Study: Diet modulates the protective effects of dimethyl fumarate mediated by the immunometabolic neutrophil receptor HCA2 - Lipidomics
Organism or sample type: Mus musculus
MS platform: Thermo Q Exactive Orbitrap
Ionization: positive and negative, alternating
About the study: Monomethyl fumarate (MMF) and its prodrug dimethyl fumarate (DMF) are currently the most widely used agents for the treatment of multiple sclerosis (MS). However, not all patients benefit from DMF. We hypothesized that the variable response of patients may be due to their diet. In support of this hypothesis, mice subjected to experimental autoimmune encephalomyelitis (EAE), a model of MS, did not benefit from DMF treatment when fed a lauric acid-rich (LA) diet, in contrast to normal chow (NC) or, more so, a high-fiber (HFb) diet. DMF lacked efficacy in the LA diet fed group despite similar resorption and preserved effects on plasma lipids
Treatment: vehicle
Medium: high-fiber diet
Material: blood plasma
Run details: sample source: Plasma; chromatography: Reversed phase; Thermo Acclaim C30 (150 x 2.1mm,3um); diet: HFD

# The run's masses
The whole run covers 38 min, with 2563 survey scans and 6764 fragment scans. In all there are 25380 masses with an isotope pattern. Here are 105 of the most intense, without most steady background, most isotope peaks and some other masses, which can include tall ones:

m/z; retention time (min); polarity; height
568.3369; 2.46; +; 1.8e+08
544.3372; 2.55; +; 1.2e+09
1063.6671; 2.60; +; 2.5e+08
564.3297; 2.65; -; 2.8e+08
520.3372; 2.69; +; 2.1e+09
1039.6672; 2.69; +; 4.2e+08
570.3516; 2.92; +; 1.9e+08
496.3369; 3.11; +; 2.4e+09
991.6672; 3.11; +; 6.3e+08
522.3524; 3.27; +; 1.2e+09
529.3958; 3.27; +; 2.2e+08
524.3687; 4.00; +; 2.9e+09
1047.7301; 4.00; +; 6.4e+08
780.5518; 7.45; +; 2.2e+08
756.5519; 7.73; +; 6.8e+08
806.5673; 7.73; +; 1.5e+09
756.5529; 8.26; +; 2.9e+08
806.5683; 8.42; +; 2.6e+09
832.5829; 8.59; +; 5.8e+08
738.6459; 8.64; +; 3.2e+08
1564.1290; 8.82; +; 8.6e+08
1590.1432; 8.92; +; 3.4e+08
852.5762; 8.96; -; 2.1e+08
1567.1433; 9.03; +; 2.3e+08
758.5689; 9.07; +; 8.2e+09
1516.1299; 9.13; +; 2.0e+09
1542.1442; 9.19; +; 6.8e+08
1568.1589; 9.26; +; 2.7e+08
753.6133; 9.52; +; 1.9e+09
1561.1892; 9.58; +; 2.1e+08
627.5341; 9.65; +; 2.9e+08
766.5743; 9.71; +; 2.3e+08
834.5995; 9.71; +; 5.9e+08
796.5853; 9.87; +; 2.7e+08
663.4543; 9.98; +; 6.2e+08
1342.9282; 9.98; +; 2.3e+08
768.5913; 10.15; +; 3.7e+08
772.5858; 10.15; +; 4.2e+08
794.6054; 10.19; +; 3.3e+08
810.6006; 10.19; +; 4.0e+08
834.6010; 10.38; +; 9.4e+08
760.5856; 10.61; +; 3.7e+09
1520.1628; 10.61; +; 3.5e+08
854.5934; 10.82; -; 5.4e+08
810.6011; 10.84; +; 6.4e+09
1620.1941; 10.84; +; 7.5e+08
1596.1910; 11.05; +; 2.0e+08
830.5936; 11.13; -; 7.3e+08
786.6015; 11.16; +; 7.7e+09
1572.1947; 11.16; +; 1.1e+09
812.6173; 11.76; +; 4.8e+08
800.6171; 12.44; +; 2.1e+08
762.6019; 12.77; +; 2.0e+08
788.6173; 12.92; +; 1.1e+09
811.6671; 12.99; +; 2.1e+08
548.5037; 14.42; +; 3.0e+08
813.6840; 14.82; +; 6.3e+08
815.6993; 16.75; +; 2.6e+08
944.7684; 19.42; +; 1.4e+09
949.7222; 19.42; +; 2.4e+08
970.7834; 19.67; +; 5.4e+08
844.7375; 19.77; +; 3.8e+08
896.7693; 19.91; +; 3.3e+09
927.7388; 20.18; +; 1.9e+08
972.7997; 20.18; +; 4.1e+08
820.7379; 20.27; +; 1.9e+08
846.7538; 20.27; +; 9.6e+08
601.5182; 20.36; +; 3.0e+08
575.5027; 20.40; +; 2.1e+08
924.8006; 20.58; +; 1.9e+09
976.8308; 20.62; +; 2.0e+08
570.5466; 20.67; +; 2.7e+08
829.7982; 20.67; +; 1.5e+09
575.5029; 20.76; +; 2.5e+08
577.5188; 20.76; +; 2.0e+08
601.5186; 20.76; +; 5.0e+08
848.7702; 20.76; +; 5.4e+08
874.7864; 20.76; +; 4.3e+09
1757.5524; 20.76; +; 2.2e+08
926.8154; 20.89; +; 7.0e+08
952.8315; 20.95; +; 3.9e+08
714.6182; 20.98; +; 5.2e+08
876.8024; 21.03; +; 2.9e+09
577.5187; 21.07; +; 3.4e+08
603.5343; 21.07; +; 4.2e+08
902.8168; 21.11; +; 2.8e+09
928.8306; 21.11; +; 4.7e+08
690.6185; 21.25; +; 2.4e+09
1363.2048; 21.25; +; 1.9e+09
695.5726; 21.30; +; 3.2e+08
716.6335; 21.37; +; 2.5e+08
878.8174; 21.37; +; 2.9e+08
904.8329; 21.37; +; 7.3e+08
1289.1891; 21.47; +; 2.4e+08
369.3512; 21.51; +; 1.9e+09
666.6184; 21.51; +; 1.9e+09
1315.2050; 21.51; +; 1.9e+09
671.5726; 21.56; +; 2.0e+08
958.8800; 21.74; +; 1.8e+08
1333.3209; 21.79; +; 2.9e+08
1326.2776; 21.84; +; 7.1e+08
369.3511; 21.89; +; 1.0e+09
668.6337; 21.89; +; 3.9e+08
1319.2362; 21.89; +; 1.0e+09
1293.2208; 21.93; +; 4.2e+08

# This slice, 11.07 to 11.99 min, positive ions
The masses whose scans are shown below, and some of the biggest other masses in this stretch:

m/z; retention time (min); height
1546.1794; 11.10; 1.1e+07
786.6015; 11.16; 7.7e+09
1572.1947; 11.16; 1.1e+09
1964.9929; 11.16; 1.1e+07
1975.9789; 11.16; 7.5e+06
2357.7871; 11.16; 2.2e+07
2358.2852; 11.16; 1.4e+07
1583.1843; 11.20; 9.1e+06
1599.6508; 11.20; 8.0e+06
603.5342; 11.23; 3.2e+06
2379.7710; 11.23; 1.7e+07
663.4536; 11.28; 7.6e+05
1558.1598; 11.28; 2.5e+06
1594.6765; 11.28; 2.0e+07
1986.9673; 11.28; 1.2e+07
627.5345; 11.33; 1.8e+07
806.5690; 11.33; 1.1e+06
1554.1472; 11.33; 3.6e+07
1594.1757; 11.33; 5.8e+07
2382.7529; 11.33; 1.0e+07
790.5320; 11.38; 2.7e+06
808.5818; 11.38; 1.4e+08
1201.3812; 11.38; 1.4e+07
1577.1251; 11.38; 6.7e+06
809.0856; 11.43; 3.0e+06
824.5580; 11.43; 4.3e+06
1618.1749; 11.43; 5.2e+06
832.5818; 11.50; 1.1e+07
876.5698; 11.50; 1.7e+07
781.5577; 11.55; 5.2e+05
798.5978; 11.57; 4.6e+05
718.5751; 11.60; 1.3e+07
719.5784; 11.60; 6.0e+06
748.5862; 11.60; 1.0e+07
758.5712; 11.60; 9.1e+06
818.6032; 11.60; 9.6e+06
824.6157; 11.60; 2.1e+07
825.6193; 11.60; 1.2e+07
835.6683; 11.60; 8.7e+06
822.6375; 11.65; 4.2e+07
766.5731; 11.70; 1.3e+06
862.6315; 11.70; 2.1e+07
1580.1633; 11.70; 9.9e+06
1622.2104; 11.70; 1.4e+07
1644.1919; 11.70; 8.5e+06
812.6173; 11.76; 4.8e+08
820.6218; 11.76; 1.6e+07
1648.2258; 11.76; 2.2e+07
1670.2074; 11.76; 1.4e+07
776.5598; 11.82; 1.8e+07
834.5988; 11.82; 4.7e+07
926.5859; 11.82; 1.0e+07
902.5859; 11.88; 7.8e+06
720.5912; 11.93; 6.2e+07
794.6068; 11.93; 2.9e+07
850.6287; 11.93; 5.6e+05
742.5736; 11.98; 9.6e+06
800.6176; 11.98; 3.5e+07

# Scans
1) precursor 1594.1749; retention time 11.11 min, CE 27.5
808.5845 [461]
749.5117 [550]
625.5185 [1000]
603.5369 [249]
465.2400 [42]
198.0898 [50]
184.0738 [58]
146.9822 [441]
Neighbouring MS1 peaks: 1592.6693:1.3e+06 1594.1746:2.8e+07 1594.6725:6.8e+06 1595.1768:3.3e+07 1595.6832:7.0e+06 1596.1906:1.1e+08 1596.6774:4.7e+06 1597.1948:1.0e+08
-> Ion formula probably C88H168N2NaO16P2+. Another ion of the same compound would help confirm this. Much of the strong signal is not assigned to this ion.

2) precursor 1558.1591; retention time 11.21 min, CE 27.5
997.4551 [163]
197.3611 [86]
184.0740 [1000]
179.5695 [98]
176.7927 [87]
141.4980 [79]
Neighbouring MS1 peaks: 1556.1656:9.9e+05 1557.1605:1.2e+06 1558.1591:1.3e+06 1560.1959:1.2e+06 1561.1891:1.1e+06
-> Probably PC O-36:4, C44H82NO7P, as [2M+Na]+. Another ion of the same compound would help confirm this. Confidence 0.78.

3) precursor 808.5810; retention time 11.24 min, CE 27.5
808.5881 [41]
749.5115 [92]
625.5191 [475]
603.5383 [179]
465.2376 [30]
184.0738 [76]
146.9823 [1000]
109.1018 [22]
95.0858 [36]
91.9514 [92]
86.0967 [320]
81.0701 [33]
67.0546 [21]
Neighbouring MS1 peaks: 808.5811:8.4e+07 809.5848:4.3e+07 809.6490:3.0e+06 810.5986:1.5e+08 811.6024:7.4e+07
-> Ion formula probably C44H84NNaO8P+. Confidence 0.77.
Annotated peaks:
808.5881 = C44H84NNaO8P+ (precursor)
749.5115 = C41H75NaO8P+ (loss of C3H9N)
146.9823 = C2H5NaO4P+
86.0967 = C5H12N+

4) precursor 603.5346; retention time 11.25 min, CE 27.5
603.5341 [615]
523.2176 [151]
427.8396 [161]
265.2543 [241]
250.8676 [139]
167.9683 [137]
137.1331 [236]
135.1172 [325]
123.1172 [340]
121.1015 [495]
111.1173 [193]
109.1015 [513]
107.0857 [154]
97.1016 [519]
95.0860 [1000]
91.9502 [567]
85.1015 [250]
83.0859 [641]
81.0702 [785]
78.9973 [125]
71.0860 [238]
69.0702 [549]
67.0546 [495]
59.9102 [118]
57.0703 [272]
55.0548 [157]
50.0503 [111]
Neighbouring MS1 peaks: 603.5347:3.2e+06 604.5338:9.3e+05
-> Ion formula probably C39H71O4+. Confidence 0.81.
Annotated peaks:
603.5341 = C39H71O4+ (precursor)
265.2543 = C18H33O+
137.1331 = C10H17+
135.1172 = C10H15+
123.1172 = C9H15+
121.1015 = C9H13+
111.1173 = C8H15+
109.1015 = C8H13+
107.0857 = C8H11+
97.1016 = C7H13+
95.0860 = C7H11+
85.1015 = C6H13+
83.0859 = C6H11+
81.0702 = C6H9+
71.0860 = C5H11+
69.0702 = C5H9+
67.0546 = C5H7+
57.0703 = C4H9+
55.0548 = C4H7+

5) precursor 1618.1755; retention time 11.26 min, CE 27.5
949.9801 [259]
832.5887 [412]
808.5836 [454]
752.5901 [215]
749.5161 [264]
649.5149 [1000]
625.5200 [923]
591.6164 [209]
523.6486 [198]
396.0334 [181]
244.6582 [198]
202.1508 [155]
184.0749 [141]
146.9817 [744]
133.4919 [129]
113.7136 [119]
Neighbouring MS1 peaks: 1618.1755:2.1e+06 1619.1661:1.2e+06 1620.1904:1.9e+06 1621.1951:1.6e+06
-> The ion is C90H168N2NaO16P2+. Another ion of the same compound would help confirm this. Much of the strong signal is not assigned to this ion.

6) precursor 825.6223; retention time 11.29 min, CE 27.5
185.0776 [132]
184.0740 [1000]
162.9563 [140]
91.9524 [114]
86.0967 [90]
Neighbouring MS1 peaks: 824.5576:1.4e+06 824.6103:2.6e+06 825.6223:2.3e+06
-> Ion formula probably C47H87NO8P+.

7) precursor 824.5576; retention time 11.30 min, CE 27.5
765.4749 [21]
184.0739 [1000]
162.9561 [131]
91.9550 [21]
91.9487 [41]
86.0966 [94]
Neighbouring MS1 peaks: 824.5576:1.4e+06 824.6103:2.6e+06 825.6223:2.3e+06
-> Appears at about the same time as scan 3, and together they fit one molecule, C44H84NO8P, as [M+Na]+ there and [M+K]+ here. A weak lead: PC 36:2, C44H84NO8P, [M+K]+. Another ion of the same compound would help confirm this. Confidence 0.65. The spectrum may be mixed.
Annotated peaks:
162.9561 = C2H5KO4P+
86.0966 = C5H12N+

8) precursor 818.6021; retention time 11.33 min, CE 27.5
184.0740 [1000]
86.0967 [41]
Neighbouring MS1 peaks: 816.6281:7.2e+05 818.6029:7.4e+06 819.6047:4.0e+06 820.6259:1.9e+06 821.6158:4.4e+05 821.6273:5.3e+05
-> Probably PC O-40:7, C48H84NO7P, as [M+H]+. Confidence 0.81.
Annotated peaks:
184.0740 = C5H15NO4P+
86.0967 = C5H12N+

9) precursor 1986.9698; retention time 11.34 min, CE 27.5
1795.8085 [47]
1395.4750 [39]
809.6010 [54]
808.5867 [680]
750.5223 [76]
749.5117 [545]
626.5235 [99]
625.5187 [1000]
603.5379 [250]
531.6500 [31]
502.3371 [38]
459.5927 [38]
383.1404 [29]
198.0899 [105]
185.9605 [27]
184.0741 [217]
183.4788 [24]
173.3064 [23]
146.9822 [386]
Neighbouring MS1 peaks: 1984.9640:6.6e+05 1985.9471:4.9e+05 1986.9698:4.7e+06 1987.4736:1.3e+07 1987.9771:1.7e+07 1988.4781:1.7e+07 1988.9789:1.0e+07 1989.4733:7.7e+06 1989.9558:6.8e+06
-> Reads as multiply charged ion. Another ion of the same compound would help confirm this. Confidence 0.90.

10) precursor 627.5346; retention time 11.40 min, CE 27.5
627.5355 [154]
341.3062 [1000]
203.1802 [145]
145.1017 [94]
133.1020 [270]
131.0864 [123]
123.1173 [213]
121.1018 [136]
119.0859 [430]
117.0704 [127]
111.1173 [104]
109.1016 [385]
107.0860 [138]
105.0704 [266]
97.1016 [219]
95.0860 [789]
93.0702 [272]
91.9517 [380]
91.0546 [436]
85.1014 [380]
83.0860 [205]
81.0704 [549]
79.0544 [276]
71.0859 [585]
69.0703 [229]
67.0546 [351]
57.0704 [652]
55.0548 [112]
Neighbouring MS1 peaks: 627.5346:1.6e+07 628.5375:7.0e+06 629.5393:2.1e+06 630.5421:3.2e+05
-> Ion formula probably C39H72NaO4+. Another ion of the same compound would help confirm this. Confidence 0.63.
Annotated peaks:
627.5355 = C39H72NaO4+ (precursor)
341.3062 = C21H41O3+
203.1802 = C15H23+
145.1017 = C11H13+
133.1020 = C10H13+
131.0864 = C10H11+
123.1173 = C9H15+
121.1018 = C9H13+
119.0859 = C9H11+
117.0704 = C9H9+
111.1173 = C8H15+
109.1016 = C8H13+
107.0860 = C8H11+
105.0704 = C8H9+
97.1016 = C7H13+
95.0860 = C7H11+
93.0702 = C7H9+
91.0546 = C7H7+
85.1014 = C6H13+
83.0860 = C6H11+
81.0704 = C6H9+
79.0544 = C6H7+
71.0859 = C5H11+
69.0703 = C5H9+
67.0546 = C5H7+
57.0704 = C4H9+
55.0548 = C4H7+

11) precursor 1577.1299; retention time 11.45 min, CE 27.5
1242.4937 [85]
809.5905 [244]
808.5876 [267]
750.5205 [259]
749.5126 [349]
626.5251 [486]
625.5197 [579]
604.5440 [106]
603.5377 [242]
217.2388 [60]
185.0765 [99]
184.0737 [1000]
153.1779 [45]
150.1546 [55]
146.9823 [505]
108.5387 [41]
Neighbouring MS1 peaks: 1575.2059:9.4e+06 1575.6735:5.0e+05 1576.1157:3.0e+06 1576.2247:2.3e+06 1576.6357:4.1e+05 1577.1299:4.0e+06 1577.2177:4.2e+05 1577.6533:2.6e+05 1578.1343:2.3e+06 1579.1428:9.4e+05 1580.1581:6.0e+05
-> Ion formula probably C88H160N3O16P2+. Another ion of the same compound would help confirm this. Much of the strong signal is not assigned to this ion.

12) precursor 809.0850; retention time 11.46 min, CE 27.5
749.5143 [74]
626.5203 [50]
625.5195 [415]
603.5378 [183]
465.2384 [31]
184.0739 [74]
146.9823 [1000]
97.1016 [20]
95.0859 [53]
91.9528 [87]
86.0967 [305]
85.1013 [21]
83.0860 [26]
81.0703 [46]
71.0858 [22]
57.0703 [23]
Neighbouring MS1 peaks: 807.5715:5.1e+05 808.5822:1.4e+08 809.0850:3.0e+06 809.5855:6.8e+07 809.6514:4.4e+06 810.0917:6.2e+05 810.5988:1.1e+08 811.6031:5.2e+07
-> By mass alone: 95.0859 C7H11+, 86.0967 C5H12N+. No formula scored well. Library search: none.

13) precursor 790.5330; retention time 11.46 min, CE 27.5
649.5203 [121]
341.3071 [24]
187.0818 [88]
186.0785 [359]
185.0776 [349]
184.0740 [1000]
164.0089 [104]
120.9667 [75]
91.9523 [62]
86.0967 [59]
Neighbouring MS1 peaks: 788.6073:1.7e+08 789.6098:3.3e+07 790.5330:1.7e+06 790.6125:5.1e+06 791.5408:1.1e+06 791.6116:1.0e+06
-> Ion formula probably C43H78NNaO8P+. Confidence 0.77. The spectrum may be mixed.
Annotated peaks:
164.0089 = C2H8NNaO4P+
86.0967 = C5H12N+

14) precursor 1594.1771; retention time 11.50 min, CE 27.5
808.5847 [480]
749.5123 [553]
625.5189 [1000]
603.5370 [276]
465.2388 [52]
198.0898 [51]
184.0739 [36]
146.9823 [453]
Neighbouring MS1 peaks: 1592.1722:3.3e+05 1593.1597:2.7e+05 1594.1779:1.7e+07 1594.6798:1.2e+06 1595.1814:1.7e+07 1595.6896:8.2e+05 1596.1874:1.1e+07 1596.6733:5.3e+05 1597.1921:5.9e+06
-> This mass peaks at the same time as that of scan 3, and the two masses fit one molecule, C44H84NO8P, as [M+Na]+ there and [2M+Na]+ here. So this ion is probably C88H168N2NaO16P2+.

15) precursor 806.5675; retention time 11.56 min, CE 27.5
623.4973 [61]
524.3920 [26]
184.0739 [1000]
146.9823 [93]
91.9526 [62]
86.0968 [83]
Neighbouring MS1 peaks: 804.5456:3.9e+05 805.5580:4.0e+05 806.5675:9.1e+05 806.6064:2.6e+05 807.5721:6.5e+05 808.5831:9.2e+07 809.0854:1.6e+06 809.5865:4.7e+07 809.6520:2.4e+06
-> Ion C46H81NO8P+, likely [M+H]+ of C46H80NO8P; structure open. Confidence 0.90.
Annotated peaks:
184.0739 = C5H15NO4P+
86.0968 = C5H12N+

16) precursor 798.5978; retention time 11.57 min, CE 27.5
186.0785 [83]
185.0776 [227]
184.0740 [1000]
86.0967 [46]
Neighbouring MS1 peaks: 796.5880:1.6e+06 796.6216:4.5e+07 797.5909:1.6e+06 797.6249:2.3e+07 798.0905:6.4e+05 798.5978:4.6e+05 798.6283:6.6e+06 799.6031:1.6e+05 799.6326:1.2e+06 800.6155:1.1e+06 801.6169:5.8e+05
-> Ion formula probably C45H85NO8P+. The spectrum may be mixed.
Annotated peaks:
184.0740 = C5H15NO4P+
86.0967 = C5H12N+

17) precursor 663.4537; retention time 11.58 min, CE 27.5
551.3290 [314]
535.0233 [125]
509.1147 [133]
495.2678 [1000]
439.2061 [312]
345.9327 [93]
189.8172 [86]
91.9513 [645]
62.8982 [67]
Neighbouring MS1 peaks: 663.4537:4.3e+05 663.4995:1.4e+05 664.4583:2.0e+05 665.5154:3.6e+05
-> Tentatively Tris(2,4-di-tert-butylphenyl)phosphate, CC(C)(C)c1ccc(OP(=O)(Oc2ccc(C(C)(C)C)cc2C(C)(C)C)Oc2ccc(C(C)(C)C)cc2C(C)(C)C)c(C(C)(C)C)c1 (C42H63O4P, [M+H]+). This scan alone may not settle the call. Confidence 0.64.
Annotated peaks:
551.3290 = C34H48O4P+ (loss of C8H16)
495.2678 = C30H40O4P+ (loss of C12H24)
439.2061 = C26H32O4P+
Candidates for C42H63O4P [M+H]+, with the chance of each:
Tris(2,4-di-tert-butylphenyl)phosphate, CC(C)(C)c1ccc(OP(=O)(Oc2ccc(C(C)(C)C)cc2C(C)(C)C)Oc2ccc(C(C)(C)C)cc2C(C)(C)C)c(C(C)(C)C)c1 (64%)
tris(3,5-ditert-butylphenyl) phosphate, CC(C)(C)c1cc(OP(=O)(Oc2cc(C(C)(C)C)cc(C(C)(C)C)c2)Oc2cc(C(C)(C)C)cc(C(C)(C)C)c2)cc(C(C)(C)C)c1 (6%)
none of these (30%)

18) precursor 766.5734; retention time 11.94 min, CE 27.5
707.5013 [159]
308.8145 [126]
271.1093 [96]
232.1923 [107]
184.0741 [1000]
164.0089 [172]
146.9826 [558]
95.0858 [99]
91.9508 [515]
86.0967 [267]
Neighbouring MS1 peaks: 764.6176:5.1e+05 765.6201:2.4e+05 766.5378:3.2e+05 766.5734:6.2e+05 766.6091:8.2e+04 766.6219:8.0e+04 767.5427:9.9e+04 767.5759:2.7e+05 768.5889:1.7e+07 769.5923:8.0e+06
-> Ion formula probably C44H81NO7P+. Confidence 0.79.
Annotated peaks:
707.5013 = C41H72O7P+ (loss of C3H9N)
271.1093 = C13H20O4P+
232.1923 = C12H26NO3+
184.0741 = C5H15NO4P+
95.0858 = C7H11+
86.0967 = C5H12N+

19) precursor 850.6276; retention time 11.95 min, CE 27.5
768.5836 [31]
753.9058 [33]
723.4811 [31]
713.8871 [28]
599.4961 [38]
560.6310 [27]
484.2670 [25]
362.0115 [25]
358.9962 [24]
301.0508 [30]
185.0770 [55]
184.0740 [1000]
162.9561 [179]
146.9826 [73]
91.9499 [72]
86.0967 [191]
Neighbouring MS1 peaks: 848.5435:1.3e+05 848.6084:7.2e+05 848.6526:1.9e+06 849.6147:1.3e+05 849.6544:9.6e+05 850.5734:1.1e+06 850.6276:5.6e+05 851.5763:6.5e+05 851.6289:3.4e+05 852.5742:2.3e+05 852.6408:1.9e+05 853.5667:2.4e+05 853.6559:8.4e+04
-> Ion formula probably C49H89NO8P+. The spectrum may be mixed.
Annotated peaks:
184.0740 = C5H15NO4P+
86.0967 = C5H12N+

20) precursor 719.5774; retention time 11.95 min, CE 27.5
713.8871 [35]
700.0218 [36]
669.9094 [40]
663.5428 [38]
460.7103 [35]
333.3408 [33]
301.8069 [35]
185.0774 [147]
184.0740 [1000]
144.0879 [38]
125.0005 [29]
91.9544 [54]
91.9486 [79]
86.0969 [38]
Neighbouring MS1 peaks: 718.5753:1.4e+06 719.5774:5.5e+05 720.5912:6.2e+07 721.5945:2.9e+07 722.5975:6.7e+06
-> Probably PC O-32:1, C40H80NO7P, as [M+H]+. What was isolated is the M+1 isotope of that ion. Confidence 0.86.

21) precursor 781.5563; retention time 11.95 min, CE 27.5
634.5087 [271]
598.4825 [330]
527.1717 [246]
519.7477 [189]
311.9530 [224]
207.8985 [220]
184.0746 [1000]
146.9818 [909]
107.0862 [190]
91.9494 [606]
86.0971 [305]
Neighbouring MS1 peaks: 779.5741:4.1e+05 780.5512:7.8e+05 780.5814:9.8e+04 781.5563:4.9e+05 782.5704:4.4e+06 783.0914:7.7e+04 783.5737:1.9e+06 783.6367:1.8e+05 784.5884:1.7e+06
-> The ion is C42H80NNaO8P+. What was isolated is the M+1 isotope of that ion. Confidence 0.96.

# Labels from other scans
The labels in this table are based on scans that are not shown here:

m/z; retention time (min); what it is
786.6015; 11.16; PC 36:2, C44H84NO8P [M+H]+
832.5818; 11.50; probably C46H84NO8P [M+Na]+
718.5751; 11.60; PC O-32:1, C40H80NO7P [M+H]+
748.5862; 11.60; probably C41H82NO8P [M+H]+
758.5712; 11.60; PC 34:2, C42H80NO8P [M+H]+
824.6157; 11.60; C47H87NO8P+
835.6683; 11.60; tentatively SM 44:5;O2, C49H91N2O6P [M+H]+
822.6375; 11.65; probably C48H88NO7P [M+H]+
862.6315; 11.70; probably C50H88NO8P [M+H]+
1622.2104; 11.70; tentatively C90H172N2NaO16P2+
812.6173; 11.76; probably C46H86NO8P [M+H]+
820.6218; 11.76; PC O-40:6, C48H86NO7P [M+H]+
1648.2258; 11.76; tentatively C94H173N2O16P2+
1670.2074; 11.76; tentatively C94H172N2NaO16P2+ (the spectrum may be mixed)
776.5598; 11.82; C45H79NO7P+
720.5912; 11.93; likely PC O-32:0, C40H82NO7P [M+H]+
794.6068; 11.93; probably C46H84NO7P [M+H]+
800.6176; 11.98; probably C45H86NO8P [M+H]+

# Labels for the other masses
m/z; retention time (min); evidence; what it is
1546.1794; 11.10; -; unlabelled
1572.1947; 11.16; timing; probably [2M+H]+ of the molecule that gives 786.6015 (PC 36:2)
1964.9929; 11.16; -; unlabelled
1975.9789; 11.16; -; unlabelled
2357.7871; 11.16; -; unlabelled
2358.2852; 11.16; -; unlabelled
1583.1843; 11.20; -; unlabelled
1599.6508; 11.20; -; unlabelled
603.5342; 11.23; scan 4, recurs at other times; tentatively C39H71O4+ (perhaps background, or a peak's tail)
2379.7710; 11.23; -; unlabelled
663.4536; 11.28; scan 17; tentatively Tris(2,4-di-tert-butylphenyl)phosphate, C42H63O4P [M+H]+, usually a lab contaminant
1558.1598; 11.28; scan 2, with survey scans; probably an isotope peak of 1554.1472, and not the ion that its scan alone suggests
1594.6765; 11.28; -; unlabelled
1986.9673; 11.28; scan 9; probably a multiply charged ion
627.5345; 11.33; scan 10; tentatively C39H72NaO4+
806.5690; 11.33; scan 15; probably C46H80NO8P [M+H]+
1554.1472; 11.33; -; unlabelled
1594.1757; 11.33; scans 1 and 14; tentatively C88H168N2NaO16P2+ (the spectrum may be mixed)
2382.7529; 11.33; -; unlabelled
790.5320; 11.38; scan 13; tentatively C43H78NNaO8P+ (the spectrum may be mixed)
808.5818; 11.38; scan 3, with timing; probably [M+Na]+ of the molecule that gives 824.5580 (tentatively PC 36:2)
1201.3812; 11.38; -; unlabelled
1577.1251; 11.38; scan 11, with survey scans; probably an isotope peak of 1576.1248, and not the ion that its scan alone suggests
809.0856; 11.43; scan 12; unlabelled
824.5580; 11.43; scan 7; tentatively PC 36:2, C44H84NO8P [M+K]+ (the spectrum may be mixed)
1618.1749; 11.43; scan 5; probably C90H168N2NaO16P2+ (the spectrum may be mixed)
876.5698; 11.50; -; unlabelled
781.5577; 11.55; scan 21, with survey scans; probably an isotope peak of 780.5520
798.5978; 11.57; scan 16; tentatively C45H85NO8P+ (the spectrum may be mixed)
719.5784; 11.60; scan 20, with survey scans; probably an isotope peak of 718.5751
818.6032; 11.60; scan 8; likely PC O-40:7, C48H84NO7P [M+H]+
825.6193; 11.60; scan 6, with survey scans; probably an isotope peak of 824.6157
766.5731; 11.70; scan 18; tentatively C44H81NO7P+
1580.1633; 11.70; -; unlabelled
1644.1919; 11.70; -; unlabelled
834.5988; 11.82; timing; probably [M+Na]+ of the molecule that gives 812.6173 (C46H86NO8P)
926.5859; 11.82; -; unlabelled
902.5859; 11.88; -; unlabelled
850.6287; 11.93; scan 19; tentatively C49H89NO8P+ (the spectrum may be mixed)
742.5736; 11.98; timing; probably [M+Na]+ of the molecule that gives 720.5912 (likely PC O-32:0)

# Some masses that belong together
- At 11.16 min, 2 masses probably come from one molecule, PC 36:2 (C44H84NO8P): 786.6015 [M+H]+ and 1572.1947 [2M+H]+.
- At 11.43 min, 2 masses probably come from one molecule, tentatively PC 36:2 (C44H84NO8P): 824.5580 [M+K]+ and 808.5818 [M+Na]+.
- At 11.76 min, 2 masses probably come from one molecule, C46H86NO8P: 812.6173 [M+H]+ and 834.5988 [M+Na]+.
- At 11.93 min, 2 masses probably come from one molecule, likely PC O-32:0 (C40H82NO7P): 720.5912 [M+H]+ and 742.5736 [M+Na]+.